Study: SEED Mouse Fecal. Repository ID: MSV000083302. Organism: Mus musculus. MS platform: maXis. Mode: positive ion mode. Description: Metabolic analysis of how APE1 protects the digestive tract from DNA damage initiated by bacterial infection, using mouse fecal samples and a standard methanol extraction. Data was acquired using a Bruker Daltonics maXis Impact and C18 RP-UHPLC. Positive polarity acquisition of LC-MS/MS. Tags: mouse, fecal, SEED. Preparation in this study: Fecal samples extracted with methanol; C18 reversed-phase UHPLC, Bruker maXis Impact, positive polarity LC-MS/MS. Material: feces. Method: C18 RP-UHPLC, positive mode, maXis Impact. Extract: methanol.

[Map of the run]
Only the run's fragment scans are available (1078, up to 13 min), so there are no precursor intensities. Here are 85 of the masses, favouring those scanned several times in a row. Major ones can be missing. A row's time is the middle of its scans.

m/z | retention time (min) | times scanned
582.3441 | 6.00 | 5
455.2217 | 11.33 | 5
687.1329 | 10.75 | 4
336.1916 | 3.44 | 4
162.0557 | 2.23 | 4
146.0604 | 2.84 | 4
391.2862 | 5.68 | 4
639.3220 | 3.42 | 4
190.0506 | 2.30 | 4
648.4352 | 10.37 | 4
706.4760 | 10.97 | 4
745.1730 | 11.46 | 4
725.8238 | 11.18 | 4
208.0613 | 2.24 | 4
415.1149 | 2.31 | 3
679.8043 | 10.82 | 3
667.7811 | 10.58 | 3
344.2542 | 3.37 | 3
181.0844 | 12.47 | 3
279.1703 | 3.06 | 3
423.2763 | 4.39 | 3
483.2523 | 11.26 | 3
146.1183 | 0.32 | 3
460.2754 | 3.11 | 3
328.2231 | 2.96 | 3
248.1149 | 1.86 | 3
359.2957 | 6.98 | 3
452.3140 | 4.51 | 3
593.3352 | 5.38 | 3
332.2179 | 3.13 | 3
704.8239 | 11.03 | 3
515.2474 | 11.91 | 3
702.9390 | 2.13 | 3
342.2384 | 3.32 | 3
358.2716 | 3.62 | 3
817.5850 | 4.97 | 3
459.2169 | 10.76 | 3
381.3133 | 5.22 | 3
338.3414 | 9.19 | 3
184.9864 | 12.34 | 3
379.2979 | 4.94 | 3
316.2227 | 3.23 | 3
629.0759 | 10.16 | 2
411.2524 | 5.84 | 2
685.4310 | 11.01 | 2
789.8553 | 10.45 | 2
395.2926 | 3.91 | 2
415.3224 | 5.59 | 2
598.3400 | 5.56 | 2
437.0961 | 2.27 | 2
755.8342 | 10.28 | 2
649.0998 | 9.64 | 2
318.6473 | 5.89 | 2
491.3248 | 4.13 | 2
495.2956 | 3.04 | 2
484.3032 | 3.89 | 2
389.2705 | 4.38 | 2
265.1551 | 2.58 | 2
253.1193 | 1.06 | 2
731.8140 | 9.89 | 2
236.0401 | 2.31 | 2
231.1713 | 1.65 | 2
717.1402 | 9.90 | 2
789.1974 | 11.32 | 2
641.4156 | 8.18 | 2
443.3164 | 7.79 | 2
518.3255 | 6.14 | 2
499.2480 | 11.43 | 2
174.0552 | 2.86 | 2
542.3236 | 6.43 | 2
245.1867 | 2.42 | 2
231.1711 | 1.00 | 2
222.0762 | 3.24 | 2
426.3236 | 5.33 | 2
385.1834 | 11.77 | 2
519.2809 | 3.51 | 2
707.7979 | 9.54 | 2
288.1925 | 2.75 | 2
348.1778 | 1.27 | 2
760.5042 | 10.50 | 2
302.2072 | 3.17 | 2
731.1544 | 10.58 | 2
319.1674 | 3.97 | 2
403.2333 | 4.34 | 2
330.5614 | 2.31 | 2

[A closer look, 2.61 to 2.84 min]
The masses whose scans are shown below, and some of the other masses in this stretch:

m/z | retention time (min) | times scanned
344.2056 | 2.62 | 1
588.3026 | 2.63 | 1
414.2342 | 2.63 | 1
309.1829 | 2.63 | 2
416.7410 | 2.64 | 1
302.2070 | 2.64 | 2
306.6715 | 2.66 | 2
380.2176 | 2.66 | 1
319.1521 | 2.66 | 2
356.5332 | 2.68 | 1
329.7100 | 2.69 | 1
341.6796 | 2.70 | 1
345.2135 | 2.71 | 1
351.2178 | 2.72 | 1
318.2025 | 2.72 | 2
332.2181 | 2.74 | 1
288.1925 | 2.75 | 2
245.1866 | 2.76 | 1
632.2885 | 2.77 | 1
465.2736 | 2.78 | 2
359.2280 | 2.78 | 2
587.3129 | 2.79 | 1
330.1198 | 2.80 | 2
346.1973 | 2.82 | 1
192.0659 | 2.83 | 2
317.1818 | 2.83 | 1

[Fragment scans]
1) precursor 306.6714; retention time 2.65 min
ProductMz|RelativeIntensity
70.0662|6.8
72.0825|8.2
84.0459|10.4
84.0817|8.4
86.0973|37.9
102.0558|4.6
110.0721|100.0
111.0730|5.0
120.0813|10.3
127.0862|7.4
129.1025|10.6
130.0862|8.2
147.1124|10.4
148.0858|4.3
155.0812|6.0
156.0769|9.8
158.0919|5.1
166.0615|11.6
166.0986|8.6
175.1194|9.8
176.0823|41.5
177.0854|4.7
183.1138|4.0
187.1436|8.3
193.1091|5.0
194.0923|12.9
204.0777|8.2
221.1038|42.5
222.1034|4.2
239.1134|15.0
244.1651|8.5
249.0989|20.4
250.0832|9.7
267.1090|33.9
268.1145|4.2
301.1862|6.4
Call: Low-mass fragments fit 86.0973 C5H12N+, 84.0817 C5H10N+, 84.0459 C4H6NO+, 70.0662 C4H8N+. No formula scored well. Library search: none.

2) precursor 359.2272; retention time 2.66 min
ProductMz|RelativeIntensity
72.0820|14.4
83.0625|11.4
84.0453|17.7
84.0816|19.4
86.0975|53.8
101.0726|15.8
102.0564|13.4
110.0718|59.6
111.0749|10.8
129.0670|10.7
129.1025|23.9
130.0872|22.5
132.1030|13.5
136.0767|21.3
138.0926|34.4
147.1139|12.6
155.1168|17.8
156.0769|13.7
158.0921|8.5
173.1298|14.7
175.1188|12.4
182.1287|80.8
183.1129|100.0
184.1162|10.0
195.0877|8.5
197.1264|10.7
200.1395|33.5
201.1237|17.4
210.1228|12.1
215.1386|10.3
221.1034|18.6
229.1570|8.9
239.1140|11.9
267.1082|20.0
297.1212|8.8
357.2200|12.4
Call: Composition C16H31N4O5+; not identified further. Confidence 0.91.
Fragment ions: 229.1570 = C11H21N2O3+; 201.1237 = C9H17N2O3+; 197.1264 = C5H17N4O4+; 173.1298 = C8H17N2O2+; 156.0769 = C6H10N3O2+; 147.1139 = C6H15N2O2+; 138.0926 = C8H12NO+; 136.0767 = C8H10NO+; 132.1030 = C6H14NO2+; 130.0872 = C6H12NO2+; 129.1025 = C6H13N2O+; 129.0670 = C5H9N2O2+; 110.0718 = C5H8N3+; 102.0564 = C4H8NO2+; 101.0726 = C4H9N2O+; 86.0975 = C5H12N+; 84.0816 = C5H10N+; 84.0453 = C4H6NO+; 72.0820 = C4H10N+

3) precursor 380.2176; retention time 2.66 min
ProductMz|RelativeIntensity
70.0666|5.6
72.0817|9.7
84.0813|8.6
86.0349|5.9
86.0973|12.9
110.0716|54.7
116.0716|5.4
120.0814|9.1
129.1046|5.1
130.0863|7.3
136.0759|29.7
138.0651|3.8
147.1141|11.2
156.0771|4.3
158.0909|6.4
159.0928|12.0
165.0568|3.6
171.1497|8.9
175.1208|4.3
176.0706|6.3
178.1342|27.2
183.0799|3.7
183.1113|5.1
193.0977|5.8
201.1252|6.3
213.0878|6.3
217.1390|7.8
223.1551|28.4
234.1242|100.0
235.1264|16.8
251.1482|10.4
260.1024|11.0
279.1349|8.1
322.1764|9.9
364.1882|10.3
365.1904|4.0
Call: Ion formula probably C19H30N3O5+. This scan alone may not settle the call. Confidence 0.70.
Fragment ions: 364.1882 = C18H26N3O5+ (loss of CH4); 322.1764 = C16H24N3O4+ (loss of C3H6O); 279.1349 = C14H19N2O4+; 234.1242 = C12H16N3O2+; 223.1551 = C10H23O5+; 213.0878 = C9H13N2O4+; 201.1252 = C9H17N2O3+; 193.0977 = C10H13N2O2+; 178.1342 = C10H16N3+; 171.1497 = C9H19N2O+; 159.0928 = C10H11N2+; 156.0771 = C6H10N3O2+; 147.1141 = C6H15N2O2+; 136.0759 = C8H10NO+; 130.0863 = C6H12NO2+; 120.0814 = C8H10N+; 116.0716 = C5H10NO2+; 110.0716 = C5H8N3+; 86.0973 = C5H12N+; 84.0813 = C5H10N+; 72.0817 = C4H10N+; 70.0666 = C4H8N+

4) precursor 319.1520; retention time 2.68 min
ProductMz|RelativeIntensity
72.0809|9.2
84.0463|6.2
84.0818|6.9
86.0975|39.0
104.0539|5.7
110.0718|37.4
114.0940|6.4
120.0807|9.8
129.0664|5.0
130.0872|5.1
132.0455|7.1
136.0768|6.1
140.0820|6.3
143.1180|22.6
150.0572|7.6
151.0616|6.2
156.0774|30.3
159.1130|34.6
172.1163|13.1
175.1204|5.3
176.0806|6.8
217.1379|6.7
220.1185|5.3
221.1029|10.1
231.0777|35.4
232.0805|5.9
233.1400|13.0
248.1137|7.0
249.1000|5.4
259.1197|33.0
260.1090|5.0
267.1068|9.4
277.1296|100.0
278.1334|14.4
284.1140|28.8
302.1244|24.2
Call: Ion formula probably C14H19N6O3+. This scan alone may not settle the call. Confidence 0.75.
Fragment ions: 259.1197 = C13H15N4O2+ (loss of CH4N2O); 249.1000 = C11H13N4O3+ (loss of C3H6N2); 233.1400 = C12H17N4O+ (loss of C2H2N2O2); 231.0777 = C12H11N2O3+ (loss of C2H8N4); 175.1204 = C6H15N4O2+; 156.0774 = C6H10N3O2+; 151.0616 = C6H7N4O+; 150.0572 = C8H8NO2+; 143.1180 = C7H15N2O+; 140.0820 = C6H10N3O+; 136.0768 = C8H10NO+; 132.0455 = C8H6NO+; 130.0872 = C6H12NO2+; 129.0664 = C5H9N2O2+; 120.0807 = C8H10N+; 110.0718 = C5H8N3+; 86.0975 = C5H12N+; 84.0818 = C5H10N+; 72.0809 = C4H10N+

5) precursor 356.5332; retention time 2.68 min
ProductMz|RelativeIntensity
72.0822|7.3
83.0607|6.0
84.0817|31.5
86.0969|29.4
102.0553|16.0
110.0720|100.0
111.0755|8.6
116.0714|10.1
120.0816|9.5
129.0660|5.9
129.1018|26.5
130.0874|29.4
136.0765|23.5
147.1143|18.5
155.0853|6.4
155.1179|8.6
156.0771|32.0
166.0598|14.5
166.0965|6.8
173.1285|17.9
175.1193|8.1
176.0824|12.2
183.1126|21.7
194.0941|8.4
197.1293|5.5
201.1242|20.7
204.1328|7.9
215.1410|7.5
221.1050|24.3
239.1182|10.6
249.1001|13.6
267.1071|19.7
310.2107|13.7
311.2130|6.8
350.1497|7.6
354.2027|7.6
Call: Low-mass fragments fit 120.0816 C8H10N+, 116.0714 C5H10NO2+, 102.0553 C4H8NO2+, 86.0969 C5H12N+, 84.0817 C5H10N+, 83.0607 C4H7N2+, 72.0822 C4H10N+. No formula scored well. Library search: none.

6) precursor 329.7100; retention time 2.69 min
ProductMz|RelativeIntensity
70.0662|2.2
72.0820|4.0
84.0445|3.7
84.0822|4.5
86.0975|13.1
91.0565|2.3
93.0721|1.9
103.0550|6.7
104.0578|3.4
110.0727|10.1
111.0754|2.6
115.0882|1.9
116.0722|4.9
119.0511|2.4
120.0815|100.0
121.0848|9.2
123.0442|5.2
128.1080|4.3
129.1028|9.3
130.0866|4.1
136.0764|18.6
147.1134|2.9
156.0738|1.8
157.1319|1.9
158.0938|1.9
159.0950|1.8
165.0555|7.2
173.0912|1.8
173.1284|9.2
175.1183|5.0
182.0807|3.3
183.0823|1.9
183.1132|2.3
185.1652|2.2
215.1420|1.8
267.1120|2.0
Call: Low-mass fragments fit 120.0815 C8H10N+, 103.0550 C8H7+, 86.0975 C5H12N+. No formula scored well. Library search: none.

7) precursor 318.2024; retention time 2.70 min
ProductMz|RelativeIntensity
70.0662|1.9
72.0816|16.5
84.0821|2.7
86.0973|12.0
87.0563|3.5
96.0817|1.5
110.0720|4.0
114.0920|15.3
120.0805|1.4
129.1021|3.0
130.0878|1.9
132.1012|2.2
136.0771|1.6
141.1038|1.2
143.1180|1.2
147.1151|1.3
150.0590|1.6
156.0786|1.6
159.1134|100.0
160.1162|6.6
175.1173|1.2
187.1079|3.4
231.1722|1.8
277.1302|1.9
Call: Likely formula C14H27N3O5 ([M+H]+, ion C14H28N3O5+). Confidence 0.98. Likely class: Carboxylic acids and derivatives.
Chance of each structure for C14H27N3O5 [M+H]+: Ser-Val-Leu, CC(C)CC(NC(=O)C(NC(=O)C(N)CO)C(C)C)C(=O)O (8%); Ser-Val-Ile, CCC(C)C(NC(=O)C(NC(=O)C(N)CO)C(C)C)C(=O)O (5%); none of these (87%)
Fragment ions: 159.1134 = C7H15N2O2+; 114.0920 = C6H12NO+; 110.0720 = C5H8N3+; 86.0973 = C5H12N+; 72.0816 = C4H10N+

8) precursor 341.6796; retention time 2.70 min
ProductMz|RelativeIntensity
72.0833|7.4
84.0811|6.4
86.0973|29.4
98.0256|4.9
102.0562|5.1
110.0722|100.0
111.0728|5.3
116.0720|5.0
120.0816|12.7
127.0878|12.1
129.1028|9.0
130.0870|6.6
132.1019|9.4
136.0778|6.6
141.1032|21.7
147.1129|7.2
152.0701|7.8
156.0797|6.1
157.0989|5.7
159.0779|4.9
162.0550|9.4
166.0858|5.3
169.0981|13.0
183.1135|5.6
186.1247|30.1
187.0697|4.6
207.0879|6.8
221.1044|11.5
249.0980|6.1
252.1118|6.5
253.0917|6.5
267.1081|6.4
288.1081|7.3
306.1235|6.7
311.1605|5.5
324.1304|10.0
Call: Low-mass fragments fit 136.0778 C8H10NO+, 120.0816 C8H10N+, 116.0720 C5H10NO2+, 102.0562 C4H8NO2+, 86.0973 C5H12N+, 84.0811 C5H10N+. No formula scored well. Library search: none.

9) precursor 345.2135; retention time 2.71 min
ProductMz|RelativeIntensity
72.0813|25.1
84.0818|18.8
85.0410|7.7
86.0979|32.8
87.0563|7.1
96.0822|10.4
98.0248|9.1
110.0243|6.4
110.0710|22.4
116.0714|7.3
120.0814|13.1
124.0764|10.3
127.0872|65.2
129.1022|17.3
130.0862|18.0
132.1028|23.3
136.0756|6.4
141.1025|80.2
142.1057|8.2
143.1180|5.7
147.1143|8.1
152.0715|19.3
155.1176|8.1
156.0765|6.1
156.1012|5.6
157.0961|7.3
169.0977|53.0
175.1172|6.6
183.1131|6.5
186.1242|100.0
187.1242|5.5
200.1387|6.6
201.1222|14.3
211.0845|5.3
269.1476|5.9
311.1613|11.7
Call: Likely formula C15H28N4O5 ([M+H]+, ion C15H29N4O5+). Confidence 0.98.
Chance of each structure for C15H28N4O5 [M+H]+: Asn-Val-Leu, CC(C)CC(NC(=O)C(NC(=O)C(N)CC(N)=O)C(C)C)C(=O)O (19%); Asn-Val-Ile, CCC(C)C(NC(=O)C(NC(=O)C(N)CC(N)=O)C(C)C)C(=O)O (5%); none of these (76%)
Fragment ions: 187.1242 = C12H15N2+; 186.1242 = C8H16N3O2+; 183.1131 = C9H15N2O2+; 169.0977 = C8H13N2O2+; 152.0715 = C8H10NO2+; 147.1143 = C6H15N2O2+; 143.1180 = C7H15N2O+; 141.1025 = C7H13N2O+; 132.1028 = C6H14NO2+; 129.1022 = C6H13N2O+; 127.0872 = C6H11N2O+; 124.0764 = C7H10NO+; 120.0814 = C8H10N+; 116.0714 = C5H10NO2+; 110.0710 = C5H8N3+; 110.0243 = C5H4NO2+; 98.0248 = C4H4NO2+; 96.0822 = C6H10N+; 87.0563 = C3H7N2O+; 86.0979 = C5H12N+; 85.0410 = C3H5N2O+; 84.0818 = C5H10N+; 72.0813 = C4H10N+

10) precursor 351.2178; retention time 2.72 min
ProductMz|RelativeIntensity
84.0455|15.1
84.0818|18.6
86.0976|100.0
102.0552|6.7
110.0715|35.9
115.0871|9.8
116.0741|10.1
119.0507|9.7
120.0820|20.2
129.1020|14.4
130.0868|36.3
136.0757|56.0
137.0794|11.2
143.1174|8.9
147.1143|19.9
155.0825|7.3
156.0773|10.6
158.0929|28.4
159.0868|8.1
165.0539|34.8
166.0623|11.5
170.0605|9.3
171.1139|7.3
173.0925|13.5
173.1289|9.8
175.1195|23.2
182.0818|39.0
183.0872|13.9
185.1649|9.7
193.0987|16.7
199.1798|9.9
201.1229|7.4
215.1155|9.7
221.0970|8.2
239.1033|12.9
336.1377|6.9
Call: Low-mass fragments fit 158.0929 C6H12N3O2+, 120.0820 C8H10N+, 115.0871 C5H11N2O+, 110.0715 C5H8N3+, 102.0552 C4H8NO2+, 86.0976 C5H12N+, 84.0818 C5H10N+, 84.0455 C4H6NO+. No formula scored well. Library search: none.

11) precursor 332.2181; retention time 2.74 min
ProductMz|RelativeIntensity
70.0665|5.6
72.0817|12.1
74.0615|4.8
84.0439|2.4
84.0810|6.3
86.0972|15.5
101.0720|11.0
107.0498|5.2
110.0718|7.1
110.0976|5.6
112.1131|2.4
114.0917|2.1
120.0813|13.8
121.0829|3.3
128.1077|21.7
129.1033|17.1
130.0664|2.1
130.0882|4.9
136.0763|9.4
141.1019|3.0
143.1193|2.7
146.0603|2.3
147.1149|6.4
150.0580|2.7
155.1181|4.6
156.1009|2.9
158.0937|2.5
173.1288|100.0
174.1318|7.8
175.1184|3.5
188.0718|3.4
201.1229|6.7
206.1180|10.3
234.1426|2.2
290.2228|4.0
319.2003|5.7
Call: Likely formula C15H29N3O5 ([M+H]+, ion C15H30N3O5+). Confidence 0.95.
Chance of each structure for C15H29N3O5 [M+H]+: Thr-Val-Ile, CCC(C)C(NC(=O)C(NC(=O)C(N)C(C)O)C(C)C)C(=O)O (19%); Thr-Val-Leu, CC(C)CC(NC(=O)C(NC(=O)C(N)C(C)O)C(C)C)C(=O)O (17%); none of these (64%)
Fragment ions: 206.1180 = C12H16NO2+; 173.1288 = C8H17N2O2+; 155.1181 = C8H15N2O+; 147.1149 = C6H15N2O2+; 136.0763 = C8H10NO+; 130.0882 = C6H12NO2+; 129.1033 = C6H13N2O+; 128.1077 = C7H14NO+; 120.0813 = C8H10N+; 110.0976 = C7H12N+; 110.0718 = C5H8N3+; 107.0498 = C7H7O+; 101.0720 = C4H9N2O+; 86.0972 = C5H12N+; 84.0810 = C5H10N+; 74.0615 = C3H8NO+; 72.0817 = C4H10N+; 70.0665 = C4H8N+

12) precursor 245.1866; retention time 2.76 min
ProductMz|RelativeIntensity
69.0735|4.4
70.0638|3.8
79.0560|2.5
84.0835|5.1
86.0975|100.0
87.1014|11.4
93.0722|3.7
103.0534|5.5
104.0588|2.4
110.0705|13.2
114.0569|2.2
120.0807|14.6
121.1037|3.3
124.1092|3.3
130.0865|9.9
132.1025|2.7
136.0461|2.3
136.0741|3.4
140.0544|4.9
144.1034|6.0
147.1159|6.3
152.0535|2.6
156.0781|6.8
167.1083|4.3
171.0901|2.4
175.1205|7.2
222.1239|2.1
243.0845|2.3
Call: Likely formula C12H24N2O3 ([M+H]+, ion C12H25N2O3+). Confidence 0.95.
Fragment ions: 167.1083 = C10H15O2+; 144.1034 = C7H14NO2+; 130.0865 = C6H12NO2+; 120.0807 = C8H10N+; 86.0975 = C5H12N+

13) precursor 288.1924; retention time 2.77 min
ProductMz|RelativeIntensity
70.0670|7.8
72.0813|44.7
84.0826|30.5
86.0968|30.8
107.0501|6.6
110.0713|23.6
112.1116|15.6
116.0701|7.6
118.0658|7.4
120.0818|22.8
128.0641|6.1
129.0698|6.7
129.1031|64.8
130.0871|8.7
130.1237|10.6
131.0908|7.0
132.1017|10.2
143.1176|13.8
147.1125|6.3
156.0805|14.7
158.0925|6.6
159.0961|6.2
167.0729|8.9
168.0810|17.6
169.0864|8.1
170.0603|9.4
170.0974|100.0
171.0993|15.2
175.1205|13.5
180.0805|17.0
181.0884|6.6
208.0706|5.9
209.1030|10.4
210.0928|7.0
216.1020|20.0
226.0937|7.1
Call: Likely formula C13H25N3O4 ([M+H]+, ion C13H26N3O4+). Confidence 0.88.
Fragment ions: 181.0884 = C10H13O3+; 180.0805 = C10H12O3+•; 170.0974 = C12H12N+; 130.1237 = C7H16NO+; 130.0871 = C6H12NO2+; 129.1031 = C6H13N2O+; 129.0698 = C10H9+; 120.0818 = C8H10N+; 118.0658 = C8H8N+; 110.0713 = C5H8N3+; 107.0501 = C7H7O+; 86.0968 = C5H12N+; 72.0813 = C4H10N+

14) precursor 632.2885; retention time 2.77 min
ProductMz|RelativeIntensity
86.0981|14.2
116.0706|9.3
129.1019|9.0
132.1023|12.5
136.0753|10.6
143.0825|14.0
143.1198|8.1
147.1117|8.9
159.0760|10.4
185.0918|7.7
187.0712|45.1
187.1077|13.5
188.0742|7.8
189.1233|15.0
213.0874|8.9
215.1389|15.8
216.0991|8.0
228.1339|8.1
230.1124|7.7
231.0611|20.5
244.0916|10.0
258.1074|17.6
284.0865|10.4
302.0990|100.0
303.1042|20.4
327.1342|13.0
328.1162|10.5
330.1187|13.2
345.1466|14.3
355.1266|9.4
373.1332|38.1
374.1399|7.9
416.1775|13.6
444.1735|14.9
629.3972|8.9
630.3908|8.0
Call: Low-mass fragments fit 143.1198 C7H15N2O+, 143.0825 C6H11N2O2+, 116.0706 C5H10NO2+, 86.0981 C5H12N+. No formula scored well. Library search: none.

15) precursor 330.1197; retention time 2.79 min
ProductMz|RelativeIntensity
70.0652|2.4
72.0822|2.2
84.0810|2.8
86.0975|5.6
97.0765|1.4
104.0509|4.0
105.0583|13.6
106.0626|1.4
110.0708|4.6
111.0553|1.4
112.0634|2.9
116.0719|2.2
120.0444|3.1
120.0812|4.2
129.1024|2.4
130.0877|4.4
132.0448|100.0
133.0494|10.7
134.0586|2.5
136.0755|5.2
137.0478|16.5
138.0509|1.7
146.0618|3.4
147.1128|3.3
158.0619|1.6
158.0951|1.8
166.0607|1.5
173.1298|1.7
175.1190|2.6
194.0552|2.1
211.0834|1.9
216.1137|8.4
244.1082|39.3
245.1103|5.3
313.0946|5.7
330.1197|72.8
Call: Ion formula probably C15H16N5O4+. This scan alone may not settle the call. Confidence 0.64.
Fragment ions: 330.1197 = C15H16N5O4+ (precursor); 313.0946 = C15H13N4O4+ (loss of NH3); 216.1137 = C12H14N3O+; 132.0448 = C8H6NO+; 120.0812 = C8H10N+; 105.0583 = C7H7N+•; 104.0509 = C7H6N+

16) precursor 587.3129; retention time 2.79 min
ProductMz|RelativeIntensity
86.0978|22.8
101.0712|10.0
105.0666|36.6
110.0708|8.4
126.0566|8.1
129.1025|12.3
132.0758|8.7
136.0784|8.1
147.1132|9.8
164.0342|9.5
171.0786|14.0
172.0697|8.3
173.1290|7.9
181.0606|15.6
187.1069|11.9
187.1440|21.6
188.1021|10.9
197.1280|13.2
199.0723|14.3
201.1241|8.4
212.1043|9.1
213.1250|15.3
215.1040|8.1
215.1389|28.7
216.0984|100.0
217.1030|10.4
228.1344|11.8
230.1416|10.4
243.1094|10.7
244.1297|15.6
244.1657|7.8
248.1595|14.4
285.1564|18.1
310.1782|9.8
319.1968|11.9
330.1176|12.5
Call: Low-mass fragments fit 147.1132 C6H15N2O2+, 126.0566 C6H8NO2+, 101.0712 C4H9N2O+, 86.0978 C5H12N+. No formula scored well. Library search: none.

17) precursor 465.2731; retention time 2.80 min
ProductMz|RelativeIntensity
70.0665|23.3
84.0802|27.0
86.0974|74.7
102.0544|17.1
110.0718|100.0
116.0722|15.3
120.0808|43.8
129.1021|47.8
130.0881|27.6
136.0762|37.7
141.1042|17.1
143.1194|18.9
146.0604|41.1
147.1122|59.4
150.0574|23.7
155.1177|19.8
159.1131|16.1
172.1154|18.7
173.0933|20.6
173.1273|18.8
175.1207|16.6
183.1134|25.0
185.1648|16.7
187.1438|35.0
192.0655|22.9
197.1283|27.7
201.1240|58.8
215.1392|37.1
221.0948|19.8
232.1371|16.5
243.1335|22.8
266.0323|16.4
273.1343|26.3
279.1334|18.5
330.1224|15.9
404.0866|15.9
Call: Low-mass fragments fit 143.1194 C7H15N2O+, 141.1042 C7H13N2O+, 130.0881 C6H12NO2+, 116.0722 C5H10NO2+, 110.0718 C5H8N3+, 86.0974 C5H12N+, 70.0665 C4H8N+. No formula scored well. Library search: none.

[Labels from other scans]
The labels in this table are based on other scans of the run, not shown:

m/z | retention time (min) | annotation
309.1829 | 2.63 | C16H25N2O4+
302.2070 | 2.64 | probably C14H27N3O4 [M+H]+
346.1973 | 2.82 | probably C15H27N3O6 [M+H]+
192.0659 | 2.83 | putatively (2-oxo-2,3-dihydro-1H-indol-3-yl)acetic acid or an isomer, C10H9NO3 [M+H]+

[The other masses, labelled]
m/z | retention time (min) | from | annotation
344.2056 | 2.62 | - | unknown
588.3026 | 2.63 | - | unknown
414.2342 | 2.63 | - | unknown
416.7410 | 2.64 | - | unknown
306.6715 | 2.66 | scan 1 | unknown
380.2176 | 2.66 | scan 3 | tentatively C19H30N3O5+
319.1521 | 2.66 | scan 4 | tentatively C14H19N6O3+
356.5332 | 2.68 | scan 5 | unknown
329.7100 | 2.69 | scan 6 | unknown
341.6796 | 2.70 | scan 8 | unknown
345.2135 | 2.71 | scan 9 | probably C15H28N4O5 [M+H]+
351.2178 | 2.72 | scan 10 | unknown
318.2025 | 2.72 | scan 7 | probably C14H27N3O5 [M+H]+
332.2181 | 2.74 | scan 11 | probably C15H29N3O5 [M+H]+
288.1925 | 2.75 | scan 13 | probably C13H25N3O4 [M+H]+
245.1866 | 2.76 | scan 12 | probably C12H24N2O3 [M+H]+
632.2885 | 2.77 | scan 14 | unknown
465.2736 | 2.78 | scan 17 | unknown
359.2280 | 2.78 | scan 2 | C16H31N4O5+
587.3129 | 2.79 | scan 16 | unknown
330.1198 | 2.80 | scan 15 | tentatively C15H16N5O4+
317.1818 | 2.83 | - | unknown